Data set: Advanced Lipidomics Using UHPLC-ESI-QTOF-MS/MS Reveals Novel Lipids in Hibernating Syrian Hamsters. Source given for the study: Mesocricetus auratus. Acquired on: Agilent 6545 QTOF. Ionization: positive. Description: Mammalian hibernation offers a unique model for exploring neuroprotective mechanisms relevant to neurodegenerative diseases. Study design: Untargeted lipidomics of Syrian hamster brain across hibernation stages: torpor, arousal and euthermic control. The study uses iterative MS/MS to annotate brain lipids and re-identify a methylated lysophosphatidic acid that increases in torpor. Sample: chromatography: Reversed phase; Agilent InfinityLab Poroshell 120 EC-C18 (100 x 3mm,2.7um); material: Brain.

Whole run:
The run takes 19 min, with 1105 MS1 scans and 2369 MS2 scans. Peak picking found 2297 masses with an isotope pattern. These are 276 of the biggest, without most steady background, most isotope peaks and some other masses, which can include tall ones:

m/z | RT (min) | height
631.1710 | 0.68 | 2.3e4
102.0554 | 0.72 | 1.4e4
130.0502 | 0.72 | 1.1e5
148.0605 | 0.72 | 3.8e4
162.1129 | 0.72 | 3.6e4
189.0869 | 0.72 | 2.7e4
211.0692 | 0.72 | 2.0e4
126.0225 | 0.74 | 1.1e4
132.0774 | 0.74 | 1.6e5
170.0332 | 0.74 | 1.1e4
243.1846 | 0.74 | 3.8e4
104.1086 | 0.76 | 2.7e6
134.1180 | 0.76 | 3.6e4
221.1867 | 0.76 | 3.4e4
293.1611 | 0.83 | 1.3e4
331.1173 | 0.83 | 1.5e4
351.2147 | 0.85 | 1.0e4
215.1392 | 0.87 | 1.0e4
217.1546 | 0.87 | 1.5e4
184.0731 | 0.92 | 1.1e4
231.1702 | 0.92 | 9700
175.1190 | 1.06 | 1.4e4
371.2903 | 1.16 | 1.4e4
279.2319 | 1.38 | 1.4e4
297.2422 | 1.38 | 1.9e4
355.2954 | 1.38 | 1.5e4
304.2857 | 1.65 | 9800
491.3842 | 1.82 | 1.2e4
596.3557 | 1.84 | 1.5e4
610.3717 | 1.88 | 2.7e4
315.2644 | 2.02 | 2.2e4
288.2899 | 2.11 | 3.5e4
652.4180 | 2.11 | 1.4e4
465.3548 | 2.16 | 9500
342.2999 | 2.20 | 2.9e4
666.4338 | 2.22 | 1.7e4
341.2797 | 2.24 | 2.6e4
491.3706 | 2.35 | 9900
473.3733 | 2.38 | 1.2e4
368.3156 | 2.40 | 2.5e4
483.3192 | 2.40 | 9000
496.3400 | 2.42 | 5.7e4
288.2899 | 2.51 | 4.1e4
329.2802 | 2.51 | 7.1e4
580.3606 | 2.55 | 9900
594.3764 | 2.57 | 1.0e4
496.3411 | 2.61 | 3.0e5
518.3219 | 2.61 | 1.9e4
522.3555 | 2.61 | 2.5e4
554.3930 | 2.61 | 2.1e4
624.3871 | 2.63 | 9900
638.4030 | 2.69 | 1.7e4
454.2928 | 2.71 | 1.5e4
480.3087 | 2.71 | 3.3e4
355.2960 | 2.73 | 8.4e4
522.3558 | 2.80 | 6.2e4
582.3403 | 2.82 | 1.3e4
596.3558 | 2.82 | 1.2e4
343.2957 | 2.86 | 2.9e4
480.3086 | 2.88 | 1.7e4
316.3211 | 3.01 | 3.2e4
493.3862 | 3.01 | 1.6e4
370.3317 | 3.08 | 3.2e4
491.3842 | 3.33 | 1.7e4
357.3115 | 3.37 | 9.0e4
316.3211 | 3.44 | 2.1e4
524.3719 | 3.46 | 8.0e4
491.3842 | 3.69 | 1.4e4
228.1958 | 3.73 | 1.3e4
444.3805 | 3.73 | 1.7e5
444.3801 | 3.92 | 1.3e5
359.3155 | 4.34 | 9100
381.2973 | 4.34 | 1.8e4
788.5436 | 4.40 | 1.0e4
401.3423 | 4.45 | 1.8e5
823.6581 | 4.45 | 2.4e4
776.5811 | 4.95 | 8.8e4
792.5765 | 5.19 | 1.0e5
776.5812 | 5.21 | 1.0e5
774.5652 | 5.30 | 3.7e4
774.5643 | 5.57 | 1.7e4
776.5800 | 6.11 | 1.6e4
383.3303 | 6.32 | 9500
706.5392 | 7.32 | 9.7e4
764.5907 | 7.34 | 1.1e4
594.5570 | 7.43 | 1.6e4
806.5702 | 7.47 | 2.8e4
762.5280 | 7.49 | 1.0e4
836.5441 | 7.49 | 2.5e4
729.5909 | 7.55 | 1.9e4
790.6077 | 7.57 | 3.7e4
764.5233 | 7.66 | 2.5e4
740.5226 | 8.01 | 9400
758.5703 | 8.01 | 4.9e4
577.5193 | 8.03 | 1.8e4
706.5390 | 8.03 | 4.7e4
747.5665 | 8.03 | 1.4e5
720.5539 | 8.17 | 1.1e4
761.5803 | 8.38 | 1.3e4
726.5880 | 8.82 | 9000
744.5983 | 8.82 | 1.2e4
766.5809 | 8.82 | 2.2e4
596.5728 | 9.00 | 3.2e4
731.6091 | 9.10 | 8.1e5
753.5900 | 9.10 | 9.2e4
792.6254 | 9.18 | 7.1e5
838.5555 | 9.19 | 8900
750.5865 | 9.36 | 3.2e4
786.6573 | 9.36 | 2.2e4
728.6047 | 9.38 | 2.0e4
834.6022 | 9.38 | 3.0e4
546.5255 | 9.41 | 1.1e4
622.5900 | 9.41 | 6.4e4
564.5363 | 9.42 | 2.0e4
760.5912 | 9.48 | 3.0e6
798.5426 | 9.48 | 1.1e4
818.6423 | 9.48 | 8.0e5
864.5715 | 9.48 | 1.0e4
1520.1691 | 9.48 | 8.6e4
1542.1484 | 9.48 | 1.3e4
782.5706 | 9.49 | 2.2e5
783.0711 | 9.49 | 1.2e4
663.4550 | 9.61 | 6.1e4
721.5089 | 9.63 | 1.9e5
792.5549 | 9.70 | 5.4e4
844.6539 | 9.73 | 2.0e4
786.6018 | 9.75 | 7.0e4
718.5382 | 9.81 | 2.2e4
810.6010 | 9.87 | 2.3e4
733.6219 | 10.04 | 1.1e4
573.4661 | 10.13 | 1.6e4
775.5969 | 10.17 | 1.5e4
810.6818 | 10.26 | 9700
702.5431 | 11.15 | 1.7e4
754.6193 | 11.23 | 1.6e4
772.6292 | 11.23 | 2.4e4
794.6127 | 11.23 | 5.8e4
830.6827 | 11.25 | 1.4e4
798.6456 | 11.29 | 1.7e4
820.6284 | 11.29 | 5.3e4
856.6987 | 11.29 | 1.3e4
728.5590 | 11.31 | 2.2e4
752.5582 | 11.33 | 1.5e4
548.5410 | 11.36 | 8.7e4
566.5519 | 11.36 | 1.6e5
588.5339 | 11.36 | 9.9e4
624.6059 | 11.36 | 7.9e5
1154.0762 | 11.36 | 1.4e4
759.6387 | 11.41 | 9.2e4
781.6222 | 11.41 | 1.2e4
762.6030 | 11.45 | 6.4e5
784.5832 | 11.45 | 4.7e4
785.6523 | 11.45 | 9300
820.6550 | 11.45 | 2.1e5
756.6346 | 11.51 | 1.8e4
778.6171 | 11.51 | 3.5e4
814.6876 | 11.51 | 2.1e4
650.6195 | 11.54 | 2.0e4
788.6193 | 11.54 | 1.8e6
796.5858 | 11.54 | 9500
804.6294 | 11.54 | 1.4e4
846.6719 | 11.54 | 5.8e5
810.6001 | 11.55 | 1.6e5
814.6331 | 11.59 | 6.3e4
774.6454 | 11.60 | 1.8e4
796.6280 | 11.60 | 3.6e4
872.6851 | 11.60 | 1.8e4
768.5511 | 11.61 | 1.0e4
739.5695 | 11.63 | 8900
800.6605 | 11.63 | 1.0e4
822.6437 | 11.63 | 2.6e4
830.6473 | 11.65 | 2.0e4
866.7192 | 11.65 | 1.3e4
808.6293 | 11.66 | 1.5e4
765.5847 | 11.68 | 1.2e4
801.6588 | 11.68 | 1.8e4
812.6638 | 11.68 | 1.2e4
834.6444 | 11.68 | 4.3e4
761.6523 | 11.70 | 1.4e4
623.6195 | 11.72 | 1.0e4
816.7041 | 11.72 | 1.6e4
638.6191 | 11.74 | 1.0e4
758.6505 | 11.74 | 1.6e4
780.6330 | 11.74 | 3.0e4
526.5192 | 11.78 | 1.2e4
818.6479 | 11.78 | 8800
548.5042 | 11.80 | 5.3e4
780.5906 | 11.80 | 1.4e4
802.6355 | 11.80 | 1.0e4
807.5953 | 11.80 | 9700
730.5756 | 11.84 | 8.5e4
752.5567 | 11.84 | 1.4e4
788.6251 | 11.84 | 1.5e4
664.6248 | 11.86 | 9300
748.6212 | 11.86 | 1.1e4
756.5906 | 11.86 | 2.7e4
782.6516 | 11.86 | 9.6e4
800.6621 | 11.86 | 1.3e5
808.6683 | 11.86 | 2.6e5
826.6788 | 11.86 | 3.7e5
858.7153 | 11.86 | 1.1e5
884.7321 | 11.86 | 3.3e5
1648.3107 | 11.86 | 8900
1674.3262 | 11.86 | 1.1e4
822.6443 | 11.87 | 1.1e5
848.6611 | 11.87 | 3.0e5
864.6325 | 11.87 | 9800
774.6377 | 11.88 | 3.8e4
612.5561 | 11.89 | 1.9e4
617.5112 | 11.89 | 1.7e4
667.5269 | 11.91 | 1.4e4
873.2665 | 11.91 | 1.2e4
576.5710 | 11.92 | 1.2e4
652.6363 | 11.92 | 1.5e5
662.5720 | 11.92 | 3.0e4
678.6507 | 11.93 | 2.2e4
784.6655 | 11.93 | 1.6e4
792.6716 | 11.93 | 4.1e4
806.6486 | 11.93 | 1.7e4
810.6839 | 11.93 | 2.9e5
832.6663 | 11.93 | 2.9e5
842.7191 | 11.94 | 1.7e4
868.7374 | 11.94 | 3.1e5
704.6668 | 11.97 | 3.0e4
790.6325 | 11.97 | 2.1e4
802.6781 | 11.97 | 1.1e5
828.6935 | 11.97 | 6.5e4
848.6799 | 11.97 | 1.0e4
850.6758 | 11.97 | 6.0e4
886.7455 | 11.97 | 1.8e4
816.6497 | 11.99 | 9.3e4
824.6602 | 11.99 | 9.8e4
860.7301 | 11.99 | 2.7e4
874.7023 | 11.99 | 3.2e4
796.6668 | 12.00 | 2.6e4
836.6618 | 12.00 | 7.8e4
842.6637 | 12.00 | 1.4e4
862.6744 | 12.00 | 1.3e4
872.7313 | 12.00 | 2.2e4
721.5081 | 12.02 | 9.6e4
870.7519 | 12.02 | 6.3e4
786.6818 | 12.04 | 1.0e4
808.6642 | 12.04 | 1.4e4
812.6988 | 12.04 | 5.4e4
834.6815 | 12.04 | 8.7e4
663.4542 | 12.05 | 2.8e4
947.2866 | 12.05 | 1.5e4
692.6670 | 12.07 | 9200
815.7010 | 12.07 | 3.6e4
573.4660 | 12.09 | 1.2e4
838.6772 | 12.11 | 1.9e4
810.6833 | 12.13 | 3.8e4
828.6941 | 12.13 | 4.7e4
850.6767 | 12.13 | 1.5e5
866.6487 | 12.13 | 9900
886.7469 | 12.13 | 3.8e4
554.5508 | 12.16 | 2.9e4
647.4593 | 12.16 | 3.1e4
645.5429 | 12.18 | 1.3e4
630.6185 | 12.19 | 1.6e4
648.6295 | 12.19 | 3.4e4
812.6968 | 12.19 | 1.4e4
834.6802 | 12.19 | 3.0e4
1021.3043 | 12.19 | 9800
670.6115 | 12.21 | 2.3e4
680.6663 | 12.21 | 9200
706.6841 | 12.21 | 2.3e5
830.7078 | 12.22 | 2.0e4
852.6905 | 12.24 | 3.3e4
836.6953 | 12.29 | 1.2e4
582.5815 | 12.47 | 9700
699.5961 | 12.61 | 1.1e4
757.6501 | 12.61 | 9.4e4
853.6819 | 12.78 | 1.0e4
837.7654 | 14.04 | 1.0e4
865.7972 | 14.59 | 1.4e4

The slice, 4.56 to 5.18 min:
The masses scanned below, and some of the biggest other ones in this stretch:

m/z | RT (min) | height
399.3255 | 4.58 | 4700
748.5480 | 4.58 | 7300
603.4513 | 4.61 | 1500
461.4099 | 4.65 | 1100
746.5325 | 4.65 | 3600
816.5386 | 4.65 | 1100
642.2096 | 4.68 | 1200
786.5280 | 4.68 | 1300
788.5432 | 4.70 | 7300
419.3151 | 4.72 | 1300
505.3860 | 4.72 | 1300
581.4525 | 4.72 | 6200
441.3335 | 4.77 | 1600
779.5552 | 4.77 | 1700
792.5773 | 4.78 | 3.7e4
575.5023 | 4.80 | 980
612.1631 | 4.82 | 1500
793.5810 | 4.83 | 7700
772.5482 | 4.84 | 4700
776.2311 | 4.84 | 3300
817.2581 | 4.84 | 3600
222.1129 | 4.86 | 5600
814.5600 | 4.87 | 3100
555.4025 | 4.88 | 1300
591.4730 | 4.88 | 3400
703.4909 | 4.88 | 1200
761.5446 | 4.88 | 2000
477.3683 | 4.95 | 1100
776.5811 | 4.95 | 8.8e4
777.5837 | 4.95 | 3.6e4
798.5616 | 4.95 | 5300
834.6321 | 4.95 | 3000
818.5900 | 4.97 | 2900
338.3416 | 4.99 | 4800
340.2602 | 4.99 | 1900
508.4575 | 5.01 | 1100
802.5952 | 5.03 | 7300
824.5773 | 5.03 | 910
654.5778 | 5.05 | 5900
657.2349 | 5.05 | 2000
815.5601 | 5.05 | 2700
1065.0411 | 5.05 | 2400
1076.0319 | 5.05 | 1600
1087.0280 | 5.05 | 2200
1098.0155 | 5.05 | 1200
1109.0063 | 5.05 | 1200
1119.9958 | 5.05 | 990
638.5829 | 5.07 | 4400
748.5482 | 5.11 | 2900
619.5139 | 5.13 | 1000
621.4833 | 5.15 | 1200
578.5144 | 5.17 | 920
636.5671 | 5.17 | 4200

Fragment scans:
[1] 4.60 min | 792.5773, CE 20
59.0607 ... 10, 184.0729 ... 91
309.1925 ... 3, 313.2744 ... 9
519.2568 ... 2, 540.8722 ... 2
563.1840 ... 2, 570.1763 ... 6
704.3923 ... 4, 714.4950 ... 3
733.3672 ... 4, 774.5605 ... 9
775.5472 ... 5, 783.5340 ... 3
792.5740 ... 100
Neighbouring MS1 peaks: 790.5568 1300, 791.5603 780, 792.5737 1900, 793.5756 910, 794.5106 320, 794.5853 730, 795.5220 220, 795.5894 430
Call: Tentatively the lipid PC 34:1;O2 (C42H82NO10P, [M+H]+).
Peak assignments: 184.0729: C5H15NO4P+ | 313.2744: C19H37O3+ | 775.5472: C42H80O10P+ (NH3 lost) | 792.5740: C42H83NO10P+ (precursor)

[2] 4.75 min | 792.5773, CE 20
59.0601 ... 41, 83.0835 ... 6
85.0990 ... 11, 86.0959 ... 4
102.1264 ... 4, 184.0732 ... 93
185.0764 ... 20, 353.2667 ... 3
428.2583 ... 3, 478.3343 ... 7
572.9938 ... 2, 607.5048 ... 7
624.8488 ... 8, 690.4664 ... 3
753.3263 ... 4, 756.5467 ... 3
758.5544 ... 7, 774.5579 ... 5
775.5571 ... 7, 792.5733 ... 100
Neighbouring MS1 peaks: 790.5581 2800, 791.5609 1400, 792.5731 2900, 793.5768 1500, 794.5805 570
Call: Tentatively the lipid PC 34:1;O2 (C42H82NO10P, [M+H]+).
Peak assignments: 184.0732: C5H15NO4P+ | 607.5048: C34H72O6P+ (C8H11NO4 lost) | 792.5733: C42H83NO10P+ (precursor)

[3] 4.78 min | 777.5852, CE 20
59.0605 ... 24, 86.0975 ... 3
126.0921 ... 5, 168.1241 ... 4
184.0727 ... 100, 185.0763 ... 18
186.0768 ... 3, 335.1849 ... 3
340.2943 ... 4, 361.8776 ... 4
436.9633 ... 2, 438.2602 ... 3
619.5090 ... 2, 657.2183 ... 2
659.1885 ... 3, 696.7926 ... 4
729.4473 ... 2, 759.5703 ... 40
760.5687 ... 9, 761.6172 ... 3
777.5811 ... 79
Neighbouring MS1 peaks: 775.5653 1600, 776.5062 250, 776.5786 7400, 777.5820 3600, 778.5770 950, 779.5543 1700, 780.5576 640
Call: Best ion formula, uncertain: C42H83NO9P+. The selected precursor is its M+1 isotope peak.

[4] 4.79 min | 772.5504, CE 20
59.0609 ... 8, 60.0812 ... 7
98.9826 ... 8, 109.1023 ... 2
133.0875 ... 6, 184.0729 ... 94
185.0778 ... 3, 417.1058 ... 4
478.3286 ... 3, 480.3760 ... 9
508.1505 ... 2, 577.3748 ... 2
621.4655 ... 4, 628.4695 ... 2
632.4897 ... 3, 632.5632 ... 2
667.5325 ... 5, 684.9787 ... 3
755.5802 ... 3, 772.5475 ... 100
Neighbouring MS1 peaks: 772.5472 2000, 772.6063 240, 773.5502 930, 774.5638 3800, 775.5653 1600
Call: Likely the lipid PC 34:3;O (C42H78NO9P, [M+H]+).
Peak assignments: 60.0812: C3H10N+ | 184.0729: C5H15NO4P+ | 772.5475: C42H79NO9P+ (precursor)

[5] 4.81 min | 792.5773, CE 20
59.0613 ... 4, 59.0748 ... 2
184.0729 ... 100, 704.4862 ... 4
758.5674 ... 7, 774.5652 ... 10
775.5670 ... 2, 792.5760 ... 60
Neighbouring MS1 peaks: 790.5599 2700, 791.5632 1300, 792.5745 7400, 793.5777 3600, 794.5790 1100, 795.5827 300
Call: Likely the lipid PC 34:1;O2 (C42H82NO10P, [M+H]+).
Peak assignments: 184.0729: C5H15NO4P+ | 704.4862: C37H71NO9P+ (C5H12O lost) | 774.5652: C42H81NO9P+ (H2O lost) | 792.5760: C42H83NO10P+ (precursor)

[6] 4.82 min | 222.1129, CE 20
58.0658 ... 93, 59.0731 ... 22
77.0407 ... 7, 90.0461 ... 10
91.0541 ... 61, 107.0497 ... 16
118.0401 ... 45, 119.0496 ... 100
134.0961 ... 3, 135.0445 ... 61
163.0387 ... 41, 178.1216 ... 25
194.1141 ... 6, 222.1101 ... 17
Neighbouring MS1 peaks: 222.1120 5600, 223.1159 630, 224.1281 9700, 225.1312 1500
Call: Composition C12H16NO3+; not identified further.
Peak assignments: 58.0658: C3H8N+ (C9H8O3 lost) | 91.0541: C7H7+ (C5H9NO3 lost) | 107.0497: C7H7O+ (C5H9NO2 lost) | 119.0496: C8H7O+ (C4H9NO2 lost) | 135.0445: C8H7O2+ (C4H9NO lost) | 163.0387: C9H7O3+ (C3H9N lost) | 178.1216: C11H16NO+ (CO2 lost) | 222.1101: C12H16NO3+ (precursor)

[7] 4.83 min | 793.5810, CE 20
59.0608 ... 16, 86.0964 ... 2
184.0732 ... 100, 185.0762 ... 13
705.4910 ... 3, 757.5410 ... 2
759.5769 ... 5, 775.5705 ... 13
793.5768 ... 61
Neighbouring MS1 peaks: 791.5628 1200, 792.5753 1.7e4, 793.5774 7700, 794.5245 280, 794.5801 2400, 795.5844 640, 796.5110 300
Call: Tentatively the lipid PC 34:1;O2 (C42H82NO10P, [M+H]+). The selected precursor is its M+1 isotope peak.

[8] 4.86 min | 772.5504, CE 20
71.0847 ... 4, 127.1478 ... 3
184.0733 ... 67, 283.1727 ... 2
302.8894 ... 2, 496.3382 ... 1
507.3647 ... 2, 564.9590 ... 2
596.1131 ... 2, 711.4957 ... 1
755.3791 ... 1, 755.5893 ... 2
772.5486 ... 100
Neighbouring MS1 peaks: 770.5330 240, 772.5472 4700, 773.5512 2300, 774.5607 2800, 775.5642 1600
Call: Tentatively the lipid PC 34:3;O (C42H78NO9P, [M+H]+).
Peak assignments: 71.0847: C5H11+ | 127.1478: C9H19+ | 184.0733: C5H15NO4P+ | 772.5486: C42H79NO9P+ (precursor)

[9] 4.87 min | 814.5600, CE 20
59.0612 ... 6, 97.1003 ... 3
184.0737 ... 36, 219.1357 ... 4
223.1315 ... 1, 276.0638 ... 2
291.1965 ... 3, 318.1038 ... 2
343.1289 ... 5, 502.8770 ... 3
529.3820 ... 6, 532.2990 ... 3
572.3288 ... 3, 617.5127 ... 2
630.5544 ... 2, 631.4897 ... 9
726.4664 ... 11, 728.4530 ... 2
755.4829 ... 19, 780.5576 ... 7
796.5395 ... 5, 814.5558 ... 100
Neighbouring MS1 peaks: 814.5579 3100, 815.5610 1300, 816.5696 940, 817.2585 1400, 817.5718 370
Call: Composition C42H82NNaO10P+; not identified further. This ion alone may not settle the call.
Peak assignments: 97.1003: C7H13+ | 219.1357: C12H20NaO2+ | 532.2990: C24H48NNaO8P+ | 631.4897: C37H68NaO6+ (C5H14NO4P lost) | 726.4664: C37H70NNaO9P+ (C5H12O lost) | 755.4829: C39H73NaO10P+ (C3H9N lost) | 814.5558: C42H82NNaO10P+ (precursor)

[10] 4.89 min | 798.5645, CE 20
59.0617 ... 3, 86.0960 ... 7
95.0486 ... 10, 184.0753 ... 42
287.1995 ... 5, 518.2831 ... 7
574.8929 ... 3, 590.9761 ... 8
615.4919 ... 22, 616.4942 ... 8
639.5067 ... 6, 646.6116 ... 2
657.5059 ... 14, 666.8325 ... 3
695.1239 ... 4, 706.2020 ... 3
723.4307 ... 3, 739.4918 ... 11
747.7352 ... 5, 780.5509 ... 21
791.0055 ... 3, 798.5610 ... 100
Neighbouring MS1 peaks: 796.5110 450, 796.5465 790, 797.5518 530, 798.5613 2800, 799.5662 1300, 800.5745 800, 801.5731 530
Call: Best ion formula, uncertain: C42H82NNaO9P+. Class: Glycerophospholipids. This scan alone may not settle the call.
Peak assignments: 86.0960: C5H12N+ | 95.0486: C6H7O+ | 184.0753: C12H10NO+ | 287.1995: C19H27O2+ | 518.2831: C23H46NNaO8P+ | 615.4919: C39H68O3P+ | 639.5067: C36H73NaO5P+ (C6H9NO4 lost) | 646.6116: C40H81NNaO3+ (C2HO6P lost) | 780.5509: C42H80NNaO8P+ (H2O lost) | 798.5610: C42H82NNaO9P+ (precursor)

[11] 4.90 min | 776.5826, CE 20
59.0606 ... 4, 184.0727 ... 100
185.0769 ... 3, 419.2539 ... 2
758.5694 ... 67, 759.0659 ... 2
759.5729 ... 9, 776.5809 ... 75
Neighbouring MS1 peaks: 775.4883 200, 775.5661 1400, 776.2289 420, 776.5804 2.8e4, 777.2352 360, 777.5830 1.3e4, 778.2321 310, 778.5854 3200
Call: Likely the lipid PC 34:1;O (C42H82NO9P, [M+H]+). This ion alone may not settle the call.
Peak assignments: 184.0727: C5H15NO4P+ | 758.5694: C42H81NO8P+ (H2O lost) | 776.5809: C42H83NO9P+ (precursor)

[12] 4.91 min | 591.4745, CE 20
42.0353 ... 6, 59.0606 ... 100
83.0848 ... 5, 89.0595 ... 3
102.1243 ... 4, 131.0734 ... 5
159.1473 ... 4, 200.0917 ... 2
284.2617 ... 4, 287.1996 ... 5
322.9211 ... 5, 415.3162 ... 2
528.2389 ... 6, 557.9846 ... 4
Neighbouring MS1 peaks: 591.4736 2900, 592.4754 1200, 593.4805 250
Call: Formula candidates: C35H63N2O5+, score 0.60. Assuming C35H63N2O5+: peaks explained: 287.1996 C19H27O2+, 83.0848 C6H11+, 59.0606 C2H7N2+. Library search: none.

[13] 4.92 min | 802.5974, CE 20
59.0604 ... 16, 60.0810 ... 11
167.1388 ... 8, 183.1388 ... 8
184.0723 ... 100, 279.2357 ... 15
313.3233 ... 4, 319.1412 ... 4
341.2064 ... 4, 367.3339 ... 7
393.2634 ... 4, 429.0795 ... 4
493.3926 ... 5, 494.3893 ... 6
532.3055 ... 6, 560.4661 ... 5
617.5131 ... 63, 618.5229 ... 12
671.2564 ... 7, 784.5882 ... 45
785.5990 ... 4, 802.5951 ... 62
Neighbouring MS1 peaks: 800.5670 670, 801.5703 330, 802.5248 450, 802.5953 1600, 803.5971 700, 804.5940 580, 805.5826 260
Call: Tentatively the lipid PC 36:2;O (C44H84NO9P, [M+H]+).
Peak assignments: 60.0810: C3H10N+ | 184.0723: C5H15NO4P+ | 393.2634: C23H37O5+ | 560.4661: C35H62NO4+ | 617.5131: C39H69O5+ | 802.5951: C44H85NO9P+ (precursor)

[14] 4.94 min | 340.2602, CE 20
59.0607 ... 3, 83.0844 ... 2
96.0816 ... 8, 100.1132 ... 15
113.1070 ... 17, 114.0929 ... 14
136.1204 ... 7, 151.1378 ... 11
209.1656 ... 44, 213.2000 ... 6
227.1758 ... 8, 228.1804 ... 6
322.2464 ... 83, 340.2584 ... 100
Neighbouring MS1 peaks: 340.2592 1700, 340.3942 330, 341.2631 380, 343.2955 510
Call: Best ion formula, uncertain: C18H34N3O3+. This spectrum alone may not be enough to confirm it.

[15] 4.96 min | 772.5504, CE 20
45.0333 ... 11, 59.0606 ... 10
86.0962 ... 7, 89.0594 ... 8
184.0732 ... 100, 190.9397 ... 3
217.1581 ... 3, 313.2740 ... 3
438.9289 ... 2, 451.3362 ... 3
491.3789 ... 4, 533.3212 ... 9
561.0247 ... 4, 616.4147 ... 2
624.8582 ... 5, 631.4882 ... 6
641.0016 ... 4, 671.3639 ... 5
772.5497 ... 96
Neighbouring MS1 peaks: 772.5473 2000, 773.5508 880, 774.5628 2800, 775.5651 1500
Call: Tentatively the lipid PC 34:3;O (C42H78NO9P, [M+H]+).
Peak assignments: 45.0333: C2H5O+ | 86.0962: C5H12N+ | 184.0732: C5H15NO4P+ | 772.5497: C42H79NO9P+ (precursor)

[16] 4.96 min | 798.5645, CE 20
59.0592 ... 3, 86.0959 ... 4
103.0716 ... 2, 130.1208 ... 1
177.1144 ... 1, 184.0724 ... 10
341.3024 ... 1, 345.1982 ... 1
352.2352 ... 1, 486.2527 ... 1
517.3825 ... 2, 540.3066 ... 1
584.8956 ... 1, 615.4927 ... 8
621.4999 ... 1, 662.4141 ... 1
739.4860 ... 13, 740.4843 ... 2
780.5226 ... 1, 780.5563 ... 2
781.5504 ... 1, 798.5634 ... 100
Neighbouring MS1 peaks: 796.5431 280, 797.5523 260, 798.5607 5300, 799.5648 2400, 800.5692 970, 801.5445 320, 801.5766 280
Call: Comes out with scan 11, and together they fit one molecule, C42H82NO9P, as [M+H]+ there and [M+Na]+ here. Likely the lipid PC 34:1;O (C42H82NO9P, [M+Na]+).
Peak assignments: 86.0959: C5H12N+ | 540.3066: C26H48NNaO7P+ | 739.4860: C39H73NaO9P+ (C3H9N lost) | 740.4843: C38H72NNaO9P+ (C4H10 lost) | 798.5634: C42H82NNaO9P+ (precursor)

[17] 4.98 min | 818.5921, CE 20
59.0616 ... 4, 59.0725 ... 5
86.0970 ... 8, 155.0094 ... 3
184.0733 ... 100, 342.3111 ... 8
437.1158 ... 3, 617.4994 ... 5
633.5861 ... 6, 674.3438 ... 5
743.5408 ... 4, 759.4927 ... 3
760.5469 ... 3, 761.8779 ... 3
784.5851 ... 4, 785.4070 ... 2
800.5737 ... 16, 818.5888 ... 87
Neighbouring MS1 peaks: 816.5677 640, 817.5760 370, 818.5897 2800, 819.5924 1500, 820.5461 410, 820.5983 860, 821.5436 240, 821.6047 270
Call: Likely the lipid PC 36:2;O2 (C44H84NO10P, [M+H]+).
Peak assignments: 86.0970: C5H12N+ | 184.0733: C5H15NO4P+ | 818.5888: C44H85NO10P+ (precursor)

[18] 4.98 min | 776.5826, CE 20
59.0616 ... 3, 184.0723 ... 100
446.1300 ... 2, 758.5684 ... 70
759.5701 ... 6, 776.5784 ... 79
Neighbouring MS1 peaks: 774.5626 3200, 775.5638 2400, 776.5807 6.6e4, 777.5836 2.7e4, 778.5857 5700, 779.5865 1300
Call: Likely the lipid PC 34:1;O (C42H82NO9P, [M+H]+). This ion alone may not settle the call.
Peak assignments: 184.0723: C5H15NO4P+ | 758.5684: C42H81NO8P+ (H2O lost) | 776.5784: C42H83NO9P+ (precursor)

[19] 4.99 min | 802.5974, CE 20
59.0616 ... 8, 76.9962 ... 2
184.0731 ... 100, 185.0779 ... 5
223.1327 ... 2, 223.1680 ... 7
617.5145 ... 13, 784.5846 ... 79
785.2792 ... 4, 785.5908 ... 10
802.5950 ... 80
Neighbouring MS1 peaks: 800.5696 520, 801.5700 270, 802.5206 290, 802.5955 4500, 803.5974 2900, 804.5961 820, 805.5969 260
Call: Ion C44H85NO9P+, likely [M+H]+ of C44H84NO9P; structure open.
Peak assignments: 184.0731: C5H15NO4P+ | 617.5145: C39H69O5+ | 784.5846: C44H83NO8P+ (H2O lost) | 802.5950: C44H85NO9P+ (precursor)

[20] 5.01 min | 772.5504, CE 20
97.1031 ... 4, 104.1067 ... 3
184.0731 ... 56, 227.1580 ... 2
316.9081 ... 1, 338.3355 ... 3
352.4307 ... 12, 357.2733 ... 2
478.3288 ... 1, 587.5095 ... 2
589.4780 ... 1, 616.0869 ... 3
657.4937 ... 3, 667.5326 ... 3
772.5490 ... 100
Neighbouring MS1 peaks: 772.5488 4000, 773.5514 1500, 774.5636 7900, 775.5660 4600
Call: Likely the lipid PC 34:3;O (C42H78NO9P, [M+H]+).
Peak assignments: 104.1067: C5H14NO+ | 184.0731: C5H15NO4P+ | 772.5490: C42H79NO9P+ (precursor)

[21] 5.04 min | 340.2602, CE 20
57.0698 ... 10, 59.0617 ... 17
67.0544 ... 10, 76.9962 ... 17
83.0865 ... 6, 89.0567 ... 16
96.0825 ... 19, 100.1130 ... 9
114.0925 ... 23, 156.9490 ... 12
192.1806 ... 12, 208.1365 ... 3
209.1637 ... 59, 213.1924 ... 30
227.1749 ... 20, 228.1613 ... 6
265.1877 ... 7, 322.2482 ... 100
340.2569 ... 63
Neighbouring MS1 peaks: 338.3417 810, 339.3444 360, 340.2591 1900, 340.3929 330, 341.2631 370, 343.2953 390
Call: Neutral losses: H2O to 322.2482. Fragments with one fitting formula: 67.0544 C5H7+, 57.0698 C4H9+. No formula scored well. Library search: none.

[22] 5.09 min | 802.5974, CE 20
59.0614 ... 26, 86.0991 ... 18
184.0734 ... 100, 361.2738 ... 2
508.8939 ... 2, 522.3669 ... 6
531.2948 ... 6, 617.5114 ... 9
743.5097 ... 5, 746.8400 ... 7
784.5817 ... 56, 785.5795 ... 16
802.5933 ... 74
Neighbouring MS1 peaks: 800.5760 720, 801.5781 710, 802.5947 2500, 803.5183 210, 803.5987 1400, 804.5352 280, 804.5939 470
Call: Ion C44H85NO9P+, likely [M+H]+ of C44H84NO9P; structure open.
Peak assignments: 184.0734: C5H15NO4P+ | 617.5114: C39H69O5+ | 784.5817: C44H83NO8P+ (H2O lost) | 802.5933: C44H85NO9P+ (precursor)

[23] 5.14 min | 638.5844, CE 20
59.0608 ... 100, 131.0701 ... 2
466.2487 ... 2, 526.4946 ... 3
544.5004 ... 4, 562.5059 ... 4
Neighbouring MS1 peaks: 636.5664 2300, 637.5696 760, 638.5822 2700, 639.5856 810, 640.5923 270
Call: Fragments with one fitting formula: 59.0608 C2H7N2+. Formula candidates: C38H76N3O4+, score 0.08. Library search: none.

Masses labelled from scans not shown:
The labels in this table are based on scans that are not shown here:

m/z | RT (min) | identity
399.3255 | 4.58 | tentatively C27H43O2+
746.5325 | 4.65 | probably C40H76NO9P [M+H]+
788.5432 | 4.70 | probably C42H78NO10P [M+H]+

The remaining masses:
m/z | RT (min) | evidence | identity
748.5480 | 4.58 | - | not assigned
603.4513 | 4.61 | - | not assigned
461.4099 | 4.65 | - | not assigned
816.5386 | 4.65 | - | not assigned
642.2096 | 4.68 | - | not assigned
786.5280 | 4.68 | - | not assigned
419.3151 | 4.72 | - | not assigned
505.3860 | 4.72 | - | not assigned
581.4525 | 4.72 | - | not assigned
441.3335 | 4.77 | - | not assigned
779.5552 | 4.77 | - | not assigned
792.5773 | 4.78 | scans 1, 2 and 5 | likely PC 34:1;O2, C42H82NO10P [M+H]+
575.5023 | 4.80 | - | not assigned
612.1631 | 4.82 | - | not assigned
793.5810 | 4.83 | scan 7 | perhaps an isotope peak of C42H83NO10P+
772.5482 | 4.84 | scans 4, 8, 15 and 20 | likely PC 34:3;O, C42H78NO9P [M+H]+
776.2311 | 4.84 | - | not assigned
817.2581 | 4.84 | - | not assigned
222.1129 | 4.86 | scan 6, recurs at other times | C12H16NO3+ (perhaps background, or a peak's tail)
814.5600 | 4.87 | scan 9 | probably C42H82NNaO10P+
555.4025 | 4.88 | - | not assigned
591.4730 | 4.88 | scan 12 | not assigned
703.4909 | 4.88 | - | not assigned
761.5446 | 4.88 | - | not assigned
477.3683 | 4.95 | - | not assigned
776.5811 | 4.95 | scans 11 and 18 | likely PC 34:1;O, C42H82NO9P [M+H]+
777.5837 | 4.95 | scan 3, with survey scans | probably an isotope peak of 776.5811
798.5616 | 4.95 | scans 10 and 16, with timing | probably [M+Na]+ of the molecule that gives 776.5811 (likely PC 34:1;O)
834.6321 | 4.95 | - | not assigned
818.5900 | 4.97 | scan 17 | likely PC 36:2;O2, C44H84NO10P [M+H]+
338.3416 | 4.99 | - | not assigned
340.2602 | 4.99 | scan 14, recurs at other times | tentatively C18H34N3O3+ (perhaps background, or a peak's tail)
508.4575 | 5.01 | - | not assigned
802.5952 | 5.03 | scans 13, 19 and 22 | tentatively PC 36:2;O, C44H84NO9P [M+H]+
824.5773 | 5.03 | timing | probably [M+Na]+ of the molecule that gives 802.5952 (tentatively PC 36:2;O)
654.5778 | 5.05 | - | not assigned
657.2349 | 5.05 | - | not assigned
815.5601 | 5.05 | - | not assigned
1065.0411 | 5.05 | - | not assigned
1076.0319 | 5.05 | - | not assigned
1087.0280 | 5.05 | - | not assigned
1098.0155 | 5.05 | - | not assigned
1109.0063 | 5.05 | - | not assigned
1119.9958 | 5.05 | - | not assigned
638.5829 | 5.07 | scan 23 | not assigned
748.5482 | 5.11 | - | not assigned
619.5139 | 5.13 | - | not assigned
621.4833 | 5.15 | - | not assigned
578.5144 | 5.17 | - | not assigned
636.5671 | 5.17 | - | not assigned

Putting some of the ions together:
- At 4.95 min, 2 masses probably come from one molecule, likely PC 34:1;O (C42H82NO9P): 776.5811 [M+H]+ and 798.5616 [M+Na]+.
- At 5.03 min, 2 masses probably come from one molecule, tentatively PC 36:2;O (C44H84NO9P): 802.5952 [M+H]+ and 824.5773 [M+Na]+.